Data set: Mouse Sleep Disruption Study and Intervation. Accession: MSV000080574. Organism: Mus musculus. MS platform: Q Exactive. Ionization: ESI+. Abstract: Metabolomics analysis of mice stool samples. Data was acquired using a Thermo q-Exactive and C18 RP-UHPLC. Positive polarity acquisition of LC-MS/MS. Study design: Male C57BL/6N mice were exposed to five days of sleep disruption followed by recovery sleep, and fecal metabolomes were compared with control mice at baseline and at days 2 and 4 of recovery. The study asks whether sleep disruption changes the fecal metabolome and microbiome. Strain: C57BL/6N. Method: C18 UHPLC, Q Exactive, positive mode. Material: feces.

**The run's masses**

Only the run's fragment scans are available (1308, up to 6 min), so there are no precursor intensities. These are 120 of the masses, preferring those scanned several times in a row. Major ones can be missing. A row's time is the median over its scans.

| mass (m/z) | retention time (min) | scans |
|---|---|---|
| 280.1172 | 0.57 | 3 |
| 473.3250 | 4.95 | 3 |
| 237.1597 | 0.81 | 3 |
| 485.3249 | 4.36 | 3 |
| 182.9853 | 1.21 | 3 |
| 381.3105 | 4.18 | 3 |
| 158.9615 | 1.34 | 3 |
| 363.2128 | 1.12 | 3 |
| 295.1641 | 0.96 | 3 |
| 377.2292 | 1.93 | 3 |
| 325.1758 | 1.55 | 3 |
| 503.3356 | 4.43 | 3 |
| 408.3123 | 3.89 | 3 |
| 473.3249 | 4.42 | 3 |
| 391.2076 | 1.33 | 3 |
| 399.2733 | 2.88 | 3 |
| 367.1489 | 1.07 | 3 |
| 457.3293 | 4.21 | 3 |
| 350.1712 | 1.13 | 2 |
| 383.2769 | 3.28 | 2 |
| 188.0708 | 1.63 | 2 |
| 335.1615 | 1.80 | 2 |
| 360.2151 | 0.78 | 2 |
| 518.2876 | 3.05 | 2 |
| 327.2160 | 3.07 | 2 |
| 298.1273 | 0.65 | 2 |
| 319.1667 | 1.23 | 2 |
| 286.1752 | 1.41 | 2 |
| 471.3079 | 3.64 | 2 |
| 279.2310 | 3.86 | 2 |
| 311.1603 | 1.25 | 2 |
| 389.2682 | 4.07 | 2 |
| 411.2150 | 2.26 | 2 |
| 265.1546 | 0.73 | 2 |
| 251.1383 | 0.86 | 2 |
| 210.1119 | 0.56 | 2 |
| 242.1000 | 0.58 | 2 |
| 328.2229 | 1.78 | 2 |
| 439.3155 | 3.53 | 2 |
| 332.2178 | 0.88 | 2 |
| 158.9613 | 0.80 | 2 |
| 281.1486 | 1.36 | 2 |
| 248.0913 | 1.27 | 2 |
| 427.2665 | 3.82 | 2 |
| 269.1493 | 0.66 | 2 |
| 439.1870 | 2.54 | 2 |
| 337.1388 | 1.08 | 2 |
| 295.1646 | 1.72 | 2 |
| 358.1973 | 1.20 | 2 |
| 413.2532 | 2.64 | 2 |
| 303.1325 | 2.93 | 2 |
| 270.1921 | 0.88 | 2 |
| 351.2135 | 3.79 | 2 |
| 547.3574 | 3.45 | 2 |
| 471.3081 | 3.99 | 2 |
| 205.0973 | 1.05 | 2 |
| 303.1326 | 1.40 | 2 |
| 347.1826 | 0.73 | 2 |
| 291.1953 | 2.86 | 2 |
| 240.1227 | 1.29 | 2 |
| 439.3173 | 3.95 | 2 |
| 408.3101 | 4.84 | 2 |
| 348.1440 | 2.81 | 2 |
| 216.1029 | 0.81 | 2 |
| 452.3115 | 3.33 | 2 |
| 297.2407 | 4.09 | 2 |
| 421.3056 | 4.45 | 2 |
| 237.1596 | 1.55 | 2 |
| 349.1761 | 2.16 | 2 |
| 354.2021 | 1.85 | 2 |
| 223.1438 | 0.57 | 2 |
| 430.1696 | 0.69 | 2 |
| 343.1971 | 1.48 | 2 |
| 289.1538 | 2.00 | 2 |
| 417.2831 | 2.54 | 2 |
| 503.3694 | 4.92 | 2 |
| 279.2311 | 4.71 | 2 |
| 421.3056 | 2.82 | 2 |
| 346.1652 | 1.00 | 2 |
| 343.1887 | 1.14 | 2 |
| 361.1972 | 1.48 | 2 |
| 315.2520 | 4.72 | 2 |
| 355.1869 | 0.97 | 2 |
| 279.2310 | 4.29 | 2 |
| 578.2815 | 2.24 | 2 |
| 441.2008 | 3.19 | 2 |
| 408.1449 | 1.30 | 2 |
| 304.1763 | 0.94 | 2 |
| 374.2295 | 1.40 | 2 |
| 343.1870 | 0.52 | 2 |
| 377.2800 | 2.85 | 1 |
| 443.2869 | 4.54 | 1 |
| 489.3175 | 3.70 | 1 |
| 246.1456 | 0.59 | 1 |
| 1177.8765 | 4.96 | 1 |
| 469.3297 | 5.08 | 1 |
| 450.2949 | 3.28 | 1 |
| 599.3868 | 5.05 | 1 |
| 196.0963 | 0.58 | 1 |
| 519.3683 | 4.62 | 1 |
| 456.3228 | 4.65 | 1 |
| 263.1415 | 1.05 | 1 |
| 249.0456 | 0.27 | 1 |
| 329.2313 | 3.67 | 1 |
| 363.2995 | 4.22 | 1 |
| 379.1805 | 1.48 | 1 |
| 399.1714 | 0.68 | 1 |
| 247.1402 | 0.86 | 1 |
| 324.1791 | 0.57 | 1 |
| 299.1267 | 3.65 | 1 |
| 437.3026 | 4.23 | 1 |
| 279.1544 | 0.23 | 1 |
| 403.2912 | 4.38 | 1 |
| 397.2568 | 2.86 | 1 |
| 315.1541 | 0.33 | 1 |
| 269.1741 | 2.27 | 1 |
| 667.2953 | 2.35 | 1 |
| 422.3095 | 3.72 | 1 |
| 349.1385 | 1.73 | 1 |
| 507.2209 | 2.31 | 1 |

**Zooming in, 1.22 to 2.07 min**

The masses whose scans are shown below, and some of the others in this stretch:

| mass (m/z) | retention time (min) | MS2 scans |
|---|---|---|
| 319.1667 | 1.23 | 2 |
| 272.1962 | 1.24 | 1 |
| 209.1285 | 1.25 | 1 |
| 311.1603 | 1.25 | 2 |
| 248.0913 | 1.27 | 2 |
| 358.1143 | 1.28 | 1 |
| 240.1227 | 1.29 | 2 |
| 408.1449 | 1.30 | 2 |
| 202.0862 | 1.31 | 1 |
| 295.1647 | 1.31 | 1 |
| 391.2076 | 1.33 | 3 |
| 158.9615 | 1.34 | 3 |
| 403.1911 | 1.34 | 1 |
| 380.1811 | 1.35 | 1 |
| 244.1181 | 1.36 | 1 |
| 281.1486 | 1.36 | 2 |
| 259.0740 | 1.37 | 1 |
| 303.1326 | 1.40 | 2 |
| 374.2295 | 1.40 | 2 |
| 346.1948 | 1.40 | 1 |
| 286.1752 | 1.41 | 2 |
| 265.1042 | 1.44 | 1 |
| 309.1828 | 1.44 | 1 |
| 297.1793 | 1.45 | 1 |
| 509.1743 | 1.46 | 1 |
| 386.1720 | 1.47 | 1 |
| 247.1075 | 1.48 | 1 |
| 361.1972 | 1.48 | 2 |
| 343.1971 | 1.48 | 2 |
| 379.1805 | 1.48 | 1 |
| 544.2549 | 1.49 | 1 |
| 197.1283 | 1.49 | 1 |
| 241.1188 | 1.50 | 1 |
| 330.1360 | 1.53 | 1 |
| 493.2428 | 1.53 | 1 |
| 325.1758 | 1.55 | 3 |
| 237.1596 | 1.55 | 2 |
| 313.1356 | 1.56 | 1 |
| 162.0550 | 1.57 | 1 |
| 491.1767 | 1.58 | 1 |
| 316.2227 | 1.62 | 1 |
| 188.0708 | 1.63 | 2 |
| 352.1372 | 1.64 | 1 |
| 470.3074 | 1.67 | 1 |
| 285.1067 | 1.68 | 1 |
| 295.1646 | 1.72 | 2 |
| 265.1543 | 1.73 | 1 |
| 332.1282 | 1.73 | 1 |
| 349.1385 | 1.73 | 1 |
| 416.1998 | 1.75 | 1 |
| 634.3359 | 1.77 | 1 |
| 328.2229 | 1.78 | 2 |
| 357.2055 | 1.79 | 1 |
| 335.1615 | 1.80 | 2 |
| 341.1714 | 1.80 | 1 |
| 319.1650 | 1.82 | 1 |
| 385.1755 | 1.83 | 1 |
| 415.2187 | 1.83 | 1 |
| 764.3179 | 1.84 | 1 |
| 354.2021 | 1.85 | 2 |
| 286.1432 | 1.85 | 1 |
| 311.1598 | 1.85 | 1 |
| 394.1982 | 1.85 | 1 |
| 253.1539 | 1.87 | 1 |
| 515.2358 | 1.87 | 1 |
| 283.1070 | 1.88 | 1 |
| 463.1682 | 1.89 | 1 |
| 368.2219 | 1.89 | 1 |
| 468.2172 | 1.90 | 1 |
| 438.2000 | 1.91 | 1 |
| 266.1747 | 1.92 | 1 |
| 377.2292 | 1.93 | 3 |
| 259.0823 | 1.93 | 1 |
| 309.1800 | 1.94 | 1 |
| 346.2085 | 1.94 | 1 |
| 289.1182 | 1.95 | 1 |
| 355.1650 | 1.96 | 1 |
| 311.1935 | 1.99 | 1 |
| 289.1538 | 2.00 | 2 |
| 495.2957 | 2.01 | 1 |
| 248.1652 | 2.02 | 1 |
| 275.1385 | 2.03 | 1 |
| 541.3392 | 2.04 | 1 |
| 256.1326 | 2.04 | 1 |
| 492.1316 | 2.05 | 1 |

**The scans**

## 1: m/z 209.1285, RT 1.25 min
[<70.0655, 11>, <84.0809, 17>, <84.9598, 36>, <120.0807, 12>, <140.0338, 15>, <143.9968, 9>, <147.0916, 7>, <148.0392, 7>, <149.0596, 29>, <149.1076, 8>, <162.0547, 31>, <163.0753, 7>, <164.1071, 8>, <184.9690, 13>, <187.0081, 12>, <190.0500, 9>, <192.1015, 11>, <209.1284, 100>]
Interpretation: Tentative composition C11H17N2O2+.

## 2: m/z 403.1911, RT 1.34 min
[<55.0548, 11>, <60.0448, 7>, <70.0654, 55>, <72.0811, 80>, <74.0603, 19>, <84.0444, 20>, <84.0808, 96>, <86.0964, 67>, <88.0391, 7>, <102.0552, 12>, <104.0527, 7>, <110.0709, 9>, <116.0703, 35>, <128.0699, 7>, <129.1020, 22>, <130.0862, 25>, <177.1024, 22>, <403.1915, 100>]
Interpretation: Low-mass fragments fit 116.0703 C5H10NO2+, 110.0709 C5H8N3+, 102.0552 C4H8NO2+, 88.0391 C3H6NO2+, 86.0964 C5H12N+, 84.0808 C5H10N+, 84.0444 C4H6NO+, 74.0603 C3H8NO+, 72.0811 C4H10N+, 70.0654 C4H8N+, 60.0448 C2H6NO+, 55.0548 C4H7+.

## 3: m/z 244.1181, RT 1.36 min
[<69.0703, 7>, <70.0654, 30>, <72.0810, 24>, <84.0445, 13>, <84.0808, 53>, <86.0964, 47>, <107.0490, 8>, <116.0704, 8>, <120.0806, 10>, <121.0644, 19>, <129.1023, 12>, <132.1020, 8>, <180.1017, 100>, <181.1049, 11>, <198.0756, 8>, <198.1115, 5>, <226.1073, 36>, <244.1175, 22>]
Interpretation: Likely formula C11H17NO5 ([M+H]+, ion C11H18NO5+). Class: Carboxylic acids and derivatives.
Structure candidates for C11H17NO5 [M+H]+, most likely first:
- CC(C)C(NC(=O)CC=CCC(=O)O)C(=O)O (in silico): 16%
- other: 84%
Peak assignments:
- m/z 69.0703 C5H9+
- m/z 70.0654 C4H8N+
- m/z 72.0810 C4H10N+
- m/z 84.0445 C4H6NO+
- m/z 84.0808 C5H10N+
- m/z 86.0964 C5H12N+
- m/z 107.0490 C7H7O+
- m/z 116.0704 C5H10NO2+
- m/z 120.0806 C8H10N+
- m/z 121.0644 C8H9O+
- m/z 132.1020 C6H14NO2+
- m/z 180.1017 C10H14NO2+ loss of CH2O2 + H2O
- m/z 198.0756 C9H12NO4+ loss of C2H6O
- m/z 198.1115 C10H16NO3+ loss of CH2O2
- m/z 226.1073 C11H16NO4+ loss of H2O
- m/z 244.1175 precursor

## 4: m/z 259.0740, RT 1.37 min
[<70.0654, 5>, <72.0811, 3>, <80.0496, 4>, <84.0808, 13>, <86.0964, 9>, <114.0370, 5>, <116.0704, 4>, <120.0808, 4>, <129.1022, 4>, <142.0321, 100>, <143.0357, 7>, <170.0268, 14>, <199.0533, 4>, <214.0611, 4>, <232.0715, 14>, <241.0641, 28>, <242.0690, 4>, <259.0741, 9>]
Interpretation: Likely formula C10H14N2O4S ([M+H]+, ion C10H15N2O4S+). Class: Carboxylic acids and derivatives.
Peak assignments:
- m/z 70.0654 C4H8N+
- m/z 84.0808 C5H10N+
- m/z 86.0964 C5H12N+
- m/z 114.0370 C5H8NS+
- m/z 142.0321 C6H8NOS+
- m/z 170.0268 C7H8NO2S+ loss of C3H7NO2
- m/z 241.0641 C10H13N2O3S+ loss of H2O
- m/z 259.0741 precursor

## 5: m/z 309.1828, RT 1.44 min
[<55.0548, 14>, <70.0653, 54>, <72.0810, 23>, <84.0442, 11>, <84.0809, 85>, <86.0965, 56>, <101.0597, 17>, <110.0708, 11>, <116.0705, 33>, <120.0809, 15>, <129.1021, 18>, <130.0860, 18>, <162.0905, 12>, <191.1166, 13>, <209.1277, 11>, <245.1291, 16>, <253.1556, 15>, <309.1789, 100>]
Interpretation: Composition C16H25N2O4+; not identified further.
Peak assignments:
- m/z 55.0548 C4H7+
- m/z 70.0653 C4H8N+
- m/z 72.0810 C4H10N+
- m/z 84.0442 C4H6NO+
- m/z 84.0809 C5H10N+
- m/z 86.0965 C5H12N+
- m/z 101.0597 C5H9O2+
- m/z 116.0705 C5H10NO2+
- m/z 120.0809 C8H10N+
- m/z 129.1021 C6H13N2O+
- m/z 162.0905 C10H12NO+
- m/z 191.1166 C11H15N2O+
- m/z 209.1277 C11H17N2O2+
- m/z 245.1291 C14H17N2O2+
- m/z 253.1556 C13H21N2O3+ loss of C3H4O
- m/z 309.1789 precursor

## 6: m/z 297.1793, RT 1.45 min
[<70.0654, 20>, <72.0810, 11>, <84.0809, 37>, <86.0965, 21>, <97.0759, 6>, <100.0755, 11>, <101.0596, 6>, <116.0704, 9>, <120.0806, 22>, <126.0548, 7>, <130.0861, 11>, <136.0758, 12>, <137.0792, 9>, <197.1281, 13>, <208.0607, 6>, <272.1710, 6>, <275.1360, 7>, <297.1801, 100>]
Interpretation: Composition C15H25N2O4+; not identified further.
Peak assignments:
- m/z 70.0654 C4H8N+
- m/z 72.0810 C4H10N+
- m/z 84.0809 C5H10N+
- m/z 86.0965 C5H12N+
- m/z 97.0759 C5H9N2+
- m/z 100.0755 C5H10NO+
- m/z 101.0596 C5H9O2+
- m/z 116.0704 C5H10NO2+
- m/z 120.0806 C8H10N+
- m/z 126.0548 C6H8NO2+
- m/z 136.0758 C8H10NO+
- m/z 197.1281 C10H17N2O2+
- m/z 297.1801 precursor

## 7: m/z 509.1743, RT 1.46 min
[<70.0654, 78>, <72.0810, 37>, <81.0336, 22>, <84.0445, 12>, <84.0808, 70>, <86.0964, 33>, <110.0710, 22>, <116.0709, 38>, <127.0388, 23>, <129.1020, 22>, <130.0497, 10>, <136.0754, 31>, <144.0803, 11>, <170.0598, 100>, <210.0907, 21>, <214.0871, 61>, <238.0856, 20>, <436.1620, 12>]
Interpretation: Low-mass fragments fit 144.0803 C10H10N+, 130.0497 C5H8NO3+, 116.0709 C5H10NO2+, 86.0964 C5H12N+, 84.0808 C5H10N+, 84.0445 C4H6NO+, 72.0810 C4H10N+, 70.0654 C4H8N+. Formula candidates: C23H29N2O11+, score 0.17.

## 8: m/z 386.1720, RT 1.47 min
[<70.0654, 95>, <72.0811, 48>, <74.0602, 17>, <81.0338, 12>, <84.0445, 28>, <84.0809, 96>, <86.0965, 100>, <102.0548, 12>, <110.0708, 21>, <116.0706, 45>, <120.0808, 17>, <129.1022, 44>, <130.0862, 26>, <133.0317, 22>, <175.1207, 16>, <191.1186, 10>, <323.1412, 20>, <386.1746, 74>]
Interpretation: Low-mass fragments fit 120.0808 C8H10N+, 116.0706 C5H10NO2+, 110.0708 C5H8N3+, 102.0548 C4H8NO2+, 86.0965 C5H12N+, 84.0809 C5H10N+, 84.0445 C4H6NO+, 81.0338 C5H5O+, 74.0602 C3H8NO+, 72.0811 C4H10N+, 70.0654 C4H8N+.

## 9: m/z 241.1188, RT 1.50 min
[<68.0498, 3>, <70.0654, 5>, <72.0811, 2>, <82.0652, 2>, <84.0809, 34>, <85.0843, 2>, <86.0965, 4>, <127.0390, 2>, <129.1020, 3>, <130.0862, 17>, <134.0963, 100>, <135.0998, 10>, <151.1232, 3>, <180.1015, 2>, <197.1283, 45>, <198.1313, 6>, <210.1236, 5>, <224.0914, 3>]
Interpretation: Likely formula C11H16N2O4 ([M+H]+, ion C11H17N2O4+). Class: Carboxylic acids and derivatives.
Structure candidates for C11H16N2O4 [M+H]+, most likely first:
- NC(CCCCn1cccc1C(=O)O)C(=O)O (in silico): 12%
- other: 88%
Peak assignments:
- m/z 70.0654 C4H8N+
- m/z 84.0809 C5H10N+
- m/z 134.0963 C9H12N+
- m/z 197.1283 C10H17N2O2+ loss of CO2

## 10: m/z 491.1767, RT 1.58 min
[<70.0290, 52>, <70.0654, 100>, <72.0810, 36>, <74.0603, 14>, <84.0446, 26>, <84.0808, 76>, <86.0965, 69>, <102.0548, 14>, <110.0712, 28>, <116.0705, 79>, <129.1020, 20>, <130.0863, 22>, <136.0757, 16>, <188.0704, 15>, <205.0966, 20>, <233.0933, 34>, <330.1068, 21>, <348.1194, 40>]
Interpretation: Likely formula C22H26N4O9 ([M+H]+, ion C22H27N4O9+).
Peak assignments:
- m/z 70.0290 C3H4NO+
- m/z 70.0654 C4H8N+
- m/z 72.0810 C4H10N+
- m/z 74.0603 C3H8NO+
- m/z 84.0446 C4H6NO+
- m/z 84.0808 C5H10N+
- m/z 86.0965 C5H12N+
- m/z 102.0548 C4H8NO2+
- m/z 110.0712 C5H8N3+
- m/z 116.0705 C5H10NO2+
- m/z 129.1020 C6H13N2O+
- m/z 136.0757 C8H10NO+
- m/z 188.0704 C11H10NO2+
- m/z 205.0966 C11H13N2O2+
- m/z 233.0933 C12H13N2O3+
- m/z 330.1068 C16H16N3O5+
- m/z 348.1194 C16H18N3O6+

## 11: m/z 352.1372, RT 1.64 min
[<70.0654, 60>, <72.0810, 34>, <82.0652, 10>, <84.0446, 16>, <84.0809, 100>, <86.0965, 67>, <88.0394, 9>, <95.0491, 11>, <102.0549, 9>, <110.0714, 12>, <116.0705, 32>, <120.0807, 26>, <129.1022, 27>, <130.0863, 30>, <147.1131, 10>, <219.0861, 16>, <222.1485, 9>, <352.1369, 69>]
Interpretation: Low-mass fragments fit 120.0807 C8H10N+, 116.0705 C5H10NO2+, 102.0549 C4H8NO2+, 88.0394 C3H6NO2+, 86.0965 C5H12N+, 84.0809 C5H10N+, 84.0446 C4H6NO+, 82.0652 C5H8N+, 72.0810 C4H10N+, 70.0654 C4H8N+.

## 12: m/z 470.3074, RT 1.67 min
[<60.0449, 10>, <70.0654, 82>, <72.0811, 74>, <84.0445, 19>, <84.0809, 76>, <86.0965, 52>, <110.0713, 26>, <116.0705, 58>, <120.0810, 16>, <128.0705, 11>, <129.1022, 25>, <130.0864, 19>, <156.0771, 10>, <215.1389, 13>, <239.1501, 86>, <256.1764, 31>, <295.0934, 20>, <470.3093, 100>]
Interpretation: Likely formula C21H39N7O5 ([M+H]+, ion C21H40N7O5+). Class: Polypeptides.
Structure candidates for C21H39N7O5 [M+H]+, most likely first:
- CC(C)C(N)C(=O)NC(CCCNC(=N)N)C(=O)NC(C(=O)N1CCCC1C(=O)O)C(C)C (in silico): 15%
- other: 85%
Peak assignments:
- m/z 60.0449 C2H6NO+
- m/z 70.0654 C4H8N+
- m/z 72.0811 C4H10N+
- m/z 84.0445 C4H6NO+
- m/z 84.0809 C5H10N+
- m/z 86.0965 C5H12N+
- m/z 110.0713 C5H8N3+
- m/z 116.0705 C5H10NO2+
- m/z 120.0810 C8H10N+
- m/z 128.0705 C6H10NO2+
- m/z 129.1022 C6H13N2O+
- m/z 156.0771 C6H10N3O2+
- m/z 215.1389 C10H19N2O3+
- m/z 239.1501 C11H19N4O2+
- m/z 256.1764 C11H22N5O2+
- m/z 470.3093 precursor

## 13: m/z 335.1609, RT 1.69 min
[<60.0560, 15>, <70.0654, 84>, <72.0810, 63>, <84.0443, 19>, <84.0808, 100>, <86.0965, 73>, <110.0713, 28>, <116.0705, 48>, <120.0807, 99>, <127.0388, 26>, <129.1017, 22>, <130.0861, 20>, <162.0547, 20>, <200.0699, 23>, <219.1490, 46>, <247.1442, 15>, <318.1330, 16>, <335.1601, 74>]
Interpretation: Tentative composition C17H23N2O5+.
Peak assignments:
- m/z 70.0654 C4H8N+
- m/z 72.0810 C4H10N+
- m/z 84.0443 C4H6NO+
- m/z 84.0808 C5H10N+
- m/z 86.0965 C5H12N+
- m/z 116.0705 C5H10NO2+
- m/z 120.0807 C8H10N+
- m/z 127.0388 C6H7O3+
- m/z 129.1017 C6H13N2O+
- m/z 162.0547 C9H8NO2+
- m/z 200.0699 C12H10NO2+
- m/z 219.1490 C13H19N2O+
- m/z 247.1442 C14H19N2O2+ loss of C3H4O3
- m/z 318.1330 C17H20NO5+ loss of NH3
- m/z 335.1601 precursor

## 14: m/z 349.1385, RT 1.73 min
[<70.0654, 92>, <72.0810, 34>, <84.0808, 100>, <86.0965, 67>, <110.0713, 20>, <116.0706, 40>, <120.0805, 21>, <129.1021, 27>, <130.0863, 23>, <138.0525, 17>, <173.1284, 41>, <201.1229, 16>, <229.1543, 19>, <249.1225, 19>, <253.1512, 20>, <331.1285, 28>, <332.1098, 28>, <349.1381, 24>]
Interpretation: Likely formula C17H20N2O6 ([M+H]+, ion C17H21N2O6+).
Peak assignments:
- m/z 70.0654 C4H8N+
- m/z 72.0810 C4H10N+
- m/z 84.0808 C5H10N+
- m/z 86.0965 C5H12N+
- m/z 116.0706 C5H10NO2+
- m/z 120.0805 C8H10N+
- m/z 129.1021 C6H13N2O+
- m/z 201.1229 C9H17N2O3+
- m/z 249.1225 C13H17N2O3+
- m/z 331.1285 C17H19N2O5+ loss of H2O
- m/z 349.1381 precursor

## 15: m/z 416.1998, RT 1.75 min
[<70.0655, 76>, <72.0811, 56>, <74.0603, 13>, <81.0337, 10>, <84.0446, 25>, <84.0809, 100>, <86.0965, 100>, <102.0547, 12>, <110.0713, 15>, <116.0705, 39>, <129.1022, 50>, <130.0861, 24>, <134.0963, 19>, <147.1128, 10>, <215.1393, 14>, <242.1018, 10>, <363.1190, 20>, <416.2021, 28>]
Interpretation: Low-mass fragments fit 134.0963 C9H12N+, 116.0705 C5H10NO2+, 102.0547 C4H8NO2+, 86.0965 C5H12N+, 84.0809 C5H10N+, 84.0446 C4H6NO+, 81.0337 C5H5O+, 74.0603 C3H8NO+, 72.0811 C4H10N+, 70.0655 C4H8N+. Formula candidates: C22H30N3O3S+, score 0.27.

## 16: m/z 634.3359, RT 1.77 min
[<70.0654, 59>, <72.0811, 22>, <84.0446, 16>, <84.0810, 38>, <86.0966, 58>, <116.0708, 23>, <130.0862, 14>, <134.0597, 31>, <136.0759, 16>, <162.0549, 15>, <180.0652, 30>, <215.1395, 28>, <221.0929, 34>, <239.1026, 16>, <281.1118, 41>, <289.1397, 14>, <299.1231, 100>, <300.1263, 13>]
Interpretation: Low-mass fragments fit 136.0759 C8H10NO+, 116.0708 C5H10NO2+, 86.0966 C5H12N+, 84.0810 C5H10N+, 84.0446 C4H6NO+, 72.0811 C4H10N+, 70.0654 C4H8N+.

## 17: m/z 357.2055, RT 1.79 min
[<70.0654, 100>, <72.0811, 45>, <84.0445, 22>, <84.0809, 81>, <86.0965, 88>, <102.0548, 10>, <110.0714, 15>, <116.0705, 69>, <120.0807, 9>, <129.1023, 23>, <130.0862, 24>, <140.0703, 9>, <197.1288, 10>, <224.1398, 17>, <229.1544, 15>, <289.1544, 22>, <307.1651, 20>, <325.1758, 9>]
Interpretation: Low-mass fragments fit 120.0807 C8H10N+, 116.0705 C5H10NO2+, 102.0548 C4H8NO2+, 86.0965 C5H12N+, 84.0809 C5H10N+, 84.0445 C4H6NO+, 72.0811 C4H10N+, 70.0654 C4H8N+.

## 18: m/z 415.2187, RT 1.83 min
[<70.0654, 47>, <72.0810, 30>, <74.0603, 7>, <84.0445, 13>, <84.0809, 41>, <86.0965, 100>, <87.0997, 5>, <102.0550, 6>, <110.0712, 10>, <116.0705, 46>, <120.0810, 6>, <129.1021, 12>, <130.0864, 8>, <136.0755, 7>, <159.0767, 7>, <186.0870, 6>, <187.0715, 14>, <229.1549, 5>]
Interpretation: Likely formula C18H30N4O7 ([M+H]+, ion C18H31N4O7+).
Peak assignments:
- m/z 70.0654 C4H8N+
- m/z 72.0810 C4H10N+
- m/z 74.0603 C3H8NO+
- m/z 84.0445 C4H6NO+
- m/z 84.0809 C5H10N+
- m/z 86.0965 C5H12N+
- m/z 102.0550 C4H8NO2+
- m/z 110.0712 C5H8N3+
- m/z 116.0705 C5H10NO2+
- m/z 120.0810 C8H10N+
- m/z 129.1021 C6H13N2O+
- m/z 136.0755 C8H10NO+
- m/z 159.0767 C6H11N2O3+
- m/z 186.0870 C7H12N3O3+
- m/z 187.0715 C7H11N2O4+
- m/z 229.1549 C11H21N2O3+

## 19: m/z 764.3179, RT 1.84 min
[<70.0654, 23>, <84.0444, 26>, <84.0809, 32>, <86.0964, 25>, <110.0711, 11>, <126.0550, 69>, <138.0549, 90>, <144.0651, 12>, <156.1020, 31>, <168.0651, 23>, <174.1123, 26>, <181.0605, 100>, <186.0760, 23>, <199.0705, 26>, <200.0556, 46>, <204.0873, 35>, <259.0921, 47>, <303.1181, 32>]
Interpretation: Low-mass fragments fit 144.0651 C6H10NO3+, 86.0964 C5H12N+, 84.0809 C5H10N+, 84.0444 C4H6NO+, 70.0654 C4H8N+.

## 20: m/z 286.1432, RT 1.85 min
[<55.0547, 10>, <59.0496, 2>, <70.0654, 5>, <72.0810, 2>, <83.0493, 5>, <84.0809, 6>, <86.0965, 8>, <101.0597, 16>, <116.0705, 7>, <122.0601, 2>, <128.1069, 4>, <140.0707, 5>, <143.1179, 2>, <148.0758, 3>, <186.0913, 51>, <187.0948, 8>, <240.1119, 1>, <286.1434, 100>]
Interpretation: Composition C17H20NO3+; not identified further.
Peak assignments:
- m/z 55.0547 C4H7+
- m/z 70.0654 C4H8N+
- m/z 83.0493 C5H7O+
- m/z 84.0809 C5H10N+
- m/z 86.0965 C5H12N+
- m/z 101.0597 C5H9O2+
- m/z 116.0705 C5H10NO2+
- m/z 122.0601 C7H8NO+
- m/z 128.1069 C7H14NO+
- m/z 140.0707 C7H10NO2+
- m/z 148.0758 C9H10NO+
- m/z 186.0913 C12H12NO+
- m/z 286.1434 precursor

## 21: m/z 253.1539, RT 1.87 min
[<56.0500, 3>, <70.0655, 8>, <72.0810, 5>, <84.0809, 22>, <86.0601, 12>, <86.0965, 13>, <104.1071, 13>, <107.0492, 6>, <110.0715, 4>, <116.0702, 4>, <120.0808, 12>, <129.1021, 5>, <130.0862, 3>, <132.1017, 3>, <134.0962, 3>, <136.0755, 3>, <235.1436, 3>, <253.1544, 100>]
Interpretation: Tentative composition C13H21N2O3+.
Peak assignments:
- m/z 56.0500 C3H6N+
- m/z 70.0655 C4H8N+
- m/z 72.0810 C4H10N+
- m/z 84.0809 C5H10N+
- m/z 86.0601 C4H8NO+
- m/z 86.0965 C5H12N+
- m/z 104.1071 C5H14NO+
- m/z 107.0492 C7H7O+
- m/z 116.0702 C5H10NO2+
- m/z 120.0808 C8H10N+
- m/z 129.1021 C6H13N2O+
- m/z 132.1017 C6H14NO2+
- m/z 134.0962 C9H12N+
- m/z 136.0755 C8H10NO+
- m/z 235.1436 C13H19N2O2+ loss of H2O
- m/z 253.1544 precursor

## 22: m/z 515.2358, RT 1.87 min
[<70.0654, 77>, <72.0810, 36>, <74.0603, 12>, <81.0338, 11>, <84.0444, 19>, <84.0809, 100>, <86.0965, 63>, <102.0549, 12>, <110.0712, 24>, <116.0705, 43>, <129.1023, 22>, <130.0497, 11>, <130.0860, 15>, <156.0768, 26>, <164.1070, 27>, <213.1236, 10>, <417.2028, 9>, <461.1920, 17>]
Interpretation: Low-mass fragments fit 130.0497 C5H8NO3+, 116.0705 C5H10NO2+, 102.0549 C4H8NO2+, 86.0965 C5H12N+, 84.0809 C5H10N+, 84.0444 C4H6NO+, 81.0338 C5H5O+, 74.0603 C3H8NO+, 72.0810 C4H10N+, 70.0654 C4H8N+.

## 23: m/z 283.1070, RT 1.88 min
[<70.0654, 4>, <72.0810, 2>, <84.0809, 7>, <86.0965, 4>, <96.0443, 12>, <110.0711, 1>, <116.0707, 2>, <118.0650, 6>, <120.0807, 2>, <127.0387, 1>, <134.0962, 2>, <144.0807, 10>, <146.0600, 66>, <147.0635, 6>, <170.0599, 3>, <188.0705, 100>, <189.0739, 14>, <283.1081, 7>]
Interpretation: Composition C16H15N2O3+; not identified further.
Structure candidates for C16H15N2O3 [M]+, most likely first:
- O=C(O)C(Cc1c[nH]c2ccccc12)[n+]1cccc(O)c1 (in silico): 23%
- other: 77%
Peak assignments:
- m/z 96.0443 C5H6NO+
- m/z 118.0650 C8H8N+
- m/z 144.0807 C10H10N+
- m/z 146.0600 C9H8NO+
- m/z 188.0705 C11H10NO2+ loss of C5H5NO
- m/z 283.1081 precursor

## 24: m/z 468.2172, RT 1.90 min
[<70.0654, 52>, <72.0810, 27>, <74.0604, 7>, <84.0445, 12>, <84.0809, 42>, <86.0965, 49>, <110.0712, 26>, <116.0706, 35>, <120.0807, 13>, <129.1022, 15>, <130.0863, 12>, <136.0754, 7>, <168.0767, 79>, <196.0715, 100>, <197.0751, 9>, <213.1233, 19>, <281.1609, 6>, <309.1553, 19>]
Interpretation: Low-mass fragments fit 120.0807 C8H10N+, 116.0706 C5H10NO2+, 86.0965 C5H12N+, 84.0809 C5H10N+, 84.0445 C4H6NO+, 74.0604 C3H8NO+, 72.0810 C4H10N+, 70.0654 C4H8N+.

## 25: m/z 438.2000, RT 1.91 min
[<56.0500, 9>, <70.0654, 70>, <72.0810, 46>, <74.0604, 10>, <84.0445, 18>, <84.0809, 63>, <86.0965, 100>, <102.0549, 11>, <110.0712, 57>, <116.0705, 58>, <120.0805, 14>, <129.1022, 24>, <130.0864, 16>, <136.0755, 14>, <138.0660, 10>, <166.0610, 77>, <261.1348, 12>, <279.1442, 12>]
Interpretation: Low-mass fragments fit 120.0805 C8H10N+, 116.0705 C5H10NO2+, 102.0549 C4H8NO2+, 86.0965 C5H12N+, 84.0809 C5H10N+, 84.0445 C4H6NO+, 74.0604 C3H8NO+, 72.0810 C4H10N+, 70.0654 C4H8N+, 56.0500 C3H6N+.

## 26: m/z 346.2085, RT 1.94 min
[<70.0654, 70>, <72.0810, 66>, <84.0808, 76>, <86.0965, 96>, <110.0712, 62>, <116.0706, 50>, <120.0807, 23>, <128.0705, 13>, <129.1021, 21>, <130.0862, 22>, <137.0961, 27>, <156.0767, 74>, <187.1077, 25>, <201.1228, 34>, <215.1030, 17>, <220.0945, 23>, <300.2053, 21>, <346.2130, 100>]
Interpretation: Low-mass fragments fit 120.0807 C8H10N+, 116.0706 C5H10NO2+, 86.0965 C5H12N+, 84.0808 C5H10N+, 72.0810 C4H10N+, 70.0654 C4H8N+.

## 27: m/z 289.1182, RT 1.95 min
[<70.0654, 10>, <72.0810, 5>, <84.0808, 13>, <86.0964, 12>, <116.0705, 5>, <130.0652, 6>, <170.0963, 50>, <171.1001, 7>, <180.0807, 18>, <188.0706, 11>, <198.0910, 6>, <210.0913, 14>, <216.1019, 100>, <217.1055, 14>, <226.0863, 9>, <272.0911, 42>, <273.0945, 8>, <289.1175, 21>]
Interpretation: Likely formula C15H16N2O4 ([M+H]+, ion C15H17N2O4+). Class: Harmala alkaloids.
Structure candidates for C15H16N2O4 [M+H]+, most likely first:
- O=C(O)CCC1NC(C(=O)O)Cc2c1[nH]c1ccccc21: 50%
- O=C(O)CCC1(C(=O)O)NCCc2c1[nH]c1ccccc21: 5%
- other: 45%
Peak assignments:
- m/z 70.0654 C4H8N+
- m/z 72.0810 C4H10N+
- m/z 84.0808 C5H10N+
- m/z 86.0964 C5H12N+
- m/z 116.0705 C5H10NO2+
- m/z 130.0652 C9H8N+
- m/z 170.0963 C12H12N+
- m/z 180.0807 C13H10N+
- m/z 188.0706 C11H10NO2+
- m/z 198.0910 C13H12NO+ loss of C2H5NO3
- m/z 210.0913 C14H12NO+ loss of CH5NO3
- m/z 216.1019 C13H14NO2+ loss of C2H3NO2
- m/z 226.0863 C14H12NO2+ loss of CH5NO2
- m/z 272.0911 C15H14NO4+ loss of NH3
- m/z 289.1175 precursor

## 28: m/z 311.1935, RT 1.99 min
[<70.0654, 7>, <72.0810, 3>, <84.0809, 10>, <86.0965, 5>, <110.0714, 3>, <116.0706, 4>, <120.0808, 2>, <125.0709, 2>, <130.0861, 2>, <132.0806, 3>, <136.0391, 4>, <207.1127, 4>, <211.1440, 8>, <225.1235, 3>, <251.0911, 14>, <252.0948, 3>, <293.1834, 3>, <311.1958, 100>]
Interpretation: Losses from the precursor: H2O to 293.1834. Low-mass fragments fit 116.0706 C5H10NO2+, 86.0965 C5H12N+, 84.0809 C5H10N+, 72.0810 C4H10N+, 70.0654 C4H8N+.

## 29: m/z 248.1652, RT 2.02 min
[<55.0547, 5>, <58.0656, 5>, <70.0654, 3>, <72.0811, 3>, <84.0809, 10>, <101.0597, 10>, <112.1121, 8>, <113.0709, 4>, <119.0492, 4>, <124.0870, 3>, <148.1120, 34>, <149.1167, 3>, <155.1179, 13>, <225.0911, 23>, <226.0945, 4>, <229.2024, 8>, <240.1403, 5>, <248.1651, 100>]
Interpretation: Composition C15H22NO2+; not identified further.
Peak assignments:
- m/z 55.0547 C4H7+
- m/z 58.0656 C3H8N+
- m/z 70.0654 C4H8N+
- m/z 72.0811 C4H10N+
- m/z 84.0809 C5H10N+
- m/z 101.0597 C5H9O2+
- m/z 112.1121 C7H14N+
- m/z 119.0492 C8H7O+
- m/z 148.1120 C10H14N+
- m/z 248.1651 precursor

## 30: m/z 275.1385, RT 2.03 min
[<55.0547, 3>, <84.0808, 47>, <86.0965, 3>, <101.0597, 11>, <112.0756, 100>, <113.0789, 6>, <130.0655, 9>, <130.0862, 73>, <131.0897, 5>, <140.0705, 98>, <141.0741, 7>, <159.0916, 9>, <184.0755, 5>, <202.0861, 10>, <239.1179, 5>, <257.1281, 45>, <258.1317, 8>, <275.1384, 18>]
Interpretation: Likely formula C15H18N2O3 ([M+H]+, ion C15H19N2O3+).
Structure candidates for C15H18N2O3 [M+H]+, most likely first:
- O=C(O)CCCCNCC(=O)c1c[nH]c2ccccc12 (in silico): 10%
- other: 90%
Peak assignments:
- m/z 84.0808 C5H10N+
- m/z 101.0597 C5H9O2+
- m/z 112.0756 C6H10NO+
- m/z 130.0655 C9H8N+
- m/z 140.0705 C7H10NO2+
- m/z 159.0916 C10H11N2+
- m/z 184.0755 C12H10NO+ loss of C3H9NO2
- m/z 202.0861 C12H12NO2+ loss of C3H7NO
- m/z 239.1179 C15H15N2O+ loss of 2 H2O
- m/z 257.1281 C15H17N2O2+ loss of H2O
- m/z 275.1384 precursor

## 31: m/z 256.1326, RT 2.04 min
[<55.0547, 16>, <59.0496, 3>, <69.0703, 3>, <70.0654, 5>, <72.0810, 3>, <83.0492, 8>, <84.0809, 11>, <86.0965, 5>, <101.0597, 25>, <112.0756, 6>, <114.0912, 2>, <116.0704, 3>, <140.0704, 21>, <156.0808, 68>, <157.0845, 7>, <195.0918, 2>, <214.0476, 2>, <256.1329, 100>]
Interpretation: Likely formula C16H18NO2 ([M]+, ion C16H18NO2+). Class: Pyridines and derivatives.
Structure candidates for C16H18NO2 [M]+, most likely first:
- O=C(O)CCCC[n+]1ccc(-c2ccccc2)cc1 (in silico): 18%
- O=C(O)CCCC[n+]1cccc(-c2ccccc2)c1 (in silico): 3%
- other: 79%
Peak assignments:
- m/z 55.0547 C4H7+
- m/z 59.0496 C3H7O+
- m/z 69.0703 C5H9+
- m/z 70.0654 C4H8N+
- m/z 72.0810 C4H10N+
- m/z 83.0492 C5H7O+
- m/z 84.0809 C5H10N+
- m/z 86.0965 C5H12N+
- m/z 101.0597 C5H9O2+
- m/z 112.0756 C6H10NO+
- m/z 116.0704 C5H10NO2+
- m/z 140.0704 C7H10NO2+
- m/z 156.0808 C11H10N+
- m/z 256.1329 precursor

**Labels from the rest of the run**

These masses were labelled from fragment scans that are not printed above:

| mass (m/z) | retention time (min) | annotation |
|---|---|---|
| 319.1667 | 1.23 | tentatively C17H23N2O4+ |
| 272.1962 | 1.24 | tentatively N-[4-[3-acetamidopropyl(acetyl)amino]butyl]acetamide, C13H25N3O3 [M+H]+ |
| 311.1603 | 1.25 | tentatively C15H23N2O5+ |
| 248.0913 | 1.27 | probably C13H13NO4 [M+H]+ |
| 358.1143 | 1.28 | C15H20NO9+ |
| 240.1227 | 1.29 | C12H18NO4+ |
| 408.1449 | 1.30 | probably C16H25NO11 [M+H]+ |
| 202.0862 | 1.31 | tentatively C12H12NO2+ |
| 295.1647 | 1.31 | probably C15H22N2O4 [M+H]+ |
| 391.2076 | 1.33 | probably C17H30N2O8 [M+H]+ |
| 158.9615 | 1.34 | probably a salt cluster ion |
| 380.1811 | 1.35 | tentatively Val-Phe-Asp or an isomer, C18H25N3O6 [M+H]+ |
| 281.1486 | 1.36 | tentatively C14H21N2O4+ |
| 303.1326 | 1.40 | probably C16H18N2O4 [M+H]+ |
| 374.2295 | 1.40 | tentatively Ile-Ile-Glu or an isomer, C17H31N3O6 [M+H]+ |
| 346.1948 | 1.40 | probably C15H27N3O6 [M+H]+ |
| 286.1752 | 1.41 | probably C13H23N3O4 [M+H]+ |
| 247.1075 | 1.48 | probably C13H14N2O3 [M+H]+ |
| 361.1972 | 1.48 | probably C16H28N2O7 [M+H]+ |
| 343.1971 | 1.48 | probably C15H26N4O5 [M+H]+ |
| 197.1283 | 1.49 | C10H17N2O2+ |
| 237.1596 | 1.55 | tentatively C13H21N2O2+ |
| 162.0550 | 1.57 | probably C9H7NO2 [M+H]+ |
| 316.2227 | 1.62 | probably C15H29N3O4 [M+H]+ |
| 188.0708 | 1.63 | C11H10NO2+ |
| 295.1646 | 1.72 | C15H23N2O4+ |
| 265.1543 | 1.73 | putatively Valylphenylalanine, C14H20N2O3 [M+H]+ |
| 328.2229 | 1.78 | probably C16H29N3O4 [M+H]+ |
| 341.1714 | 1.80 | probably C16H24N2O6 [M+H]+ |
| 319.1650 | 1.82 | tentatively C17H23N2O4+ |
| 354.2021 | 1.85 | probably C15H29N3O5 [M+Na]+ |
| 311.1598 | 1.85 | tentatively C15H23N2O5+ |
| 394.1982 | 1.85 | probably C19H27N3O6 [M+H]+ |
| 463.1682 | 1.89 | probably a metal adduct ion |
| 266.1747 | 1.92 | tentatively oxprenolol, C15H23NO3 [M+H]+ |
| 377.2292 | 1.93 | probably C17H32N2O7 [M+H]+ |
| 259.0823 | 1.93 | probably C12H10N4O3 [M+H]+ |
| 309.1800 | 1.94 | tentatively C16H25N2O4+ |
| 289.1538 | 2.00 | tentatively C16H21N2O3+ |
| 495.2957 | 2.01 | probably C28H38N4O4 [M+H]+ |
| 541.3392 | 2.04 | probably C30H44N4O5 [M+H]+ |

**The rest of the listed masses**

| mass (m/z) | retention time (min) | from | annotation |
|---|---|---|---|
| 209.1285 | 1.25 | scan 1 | tentatively C11H17N2O2+ |
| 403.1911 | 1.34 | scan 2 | not assigned |
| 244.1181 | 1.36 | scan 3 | probably C11H17NO5 [M+H]+ |
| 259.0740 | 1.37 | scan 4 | probably C10H14N2O4S [M+H]+ |
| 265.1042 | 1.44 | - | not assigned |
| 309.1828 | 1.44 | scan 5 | C16H25N2O4+ |
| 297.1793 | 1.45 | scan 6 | C15H25N2O4+ |
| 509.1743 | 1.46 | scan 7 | not assigned |
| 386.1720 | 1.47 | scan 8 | not assigned |
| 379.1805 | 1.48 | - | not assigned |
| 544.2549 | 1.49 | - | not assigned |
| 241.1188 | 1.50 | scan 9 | probably C11H16N2O4 [M+H]+ |
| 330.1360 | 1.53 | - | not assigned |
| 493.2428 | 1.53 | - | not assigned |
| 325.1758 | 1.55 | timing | probably [M+H-2H2O]+ of the molecule that gives 361.1972 (C16H28N2O7) |
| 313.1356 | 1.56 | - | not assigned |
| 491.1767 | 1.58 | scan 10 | probably C22H26N4O9 [M+H]+ |
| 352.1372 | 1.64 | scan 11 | not assigned |
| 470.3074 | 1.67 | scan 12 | probably C21H39N7O5 [M+H]+ |
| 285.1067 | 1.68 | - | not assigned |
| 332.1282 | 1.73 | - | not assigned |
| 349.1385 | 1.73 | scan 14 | probably C17H20N2O6 [M+H]+ |
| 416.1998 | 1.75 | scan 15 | not assigned |
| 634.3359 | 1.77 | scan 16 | not assigned |
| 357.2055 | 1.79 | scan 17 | not assigned |
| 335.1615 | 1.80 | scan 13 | tentatively C17H23N2O5+ |
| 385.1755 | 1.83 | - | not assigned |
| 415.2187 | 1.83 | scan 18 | probably C18H30N4O7 [M+H]+ |
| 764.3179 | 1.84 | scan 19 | not assigned |
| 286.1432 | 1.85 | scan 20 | C17H20NO3+ |
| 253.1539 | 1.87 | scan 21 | tentatively C13H21N2O3+ |
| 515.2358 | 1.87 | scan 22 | not assigned |
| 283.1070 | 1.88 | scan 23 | C16H15N2O3+ |
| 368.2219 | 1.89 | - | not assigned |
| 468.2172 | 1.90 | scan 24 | not assigned |
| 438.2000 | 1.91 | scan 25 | not assigned |
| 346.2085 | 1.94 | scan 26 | not assigned |
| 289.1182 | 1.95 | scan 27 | probably C15H16N2O4 [M+H]+ |
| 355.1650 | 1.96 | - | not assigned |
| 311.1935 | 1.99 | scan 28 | not assigned |
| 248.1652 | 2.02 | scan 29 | C15H22NO2+ |
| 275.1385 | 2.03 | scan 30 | probably C15H18N2O3 [M+H]+ |
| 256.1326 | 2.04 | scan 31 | probably C16H18NO2 [M]+ |
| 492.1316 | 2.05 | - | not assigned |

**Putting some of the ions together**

- At 1.48 min, 2 masses probably come from one molecule, C16H28N2O7: 361.1972 [M+H]+ and 325.1758 [M+H-2H2O]+.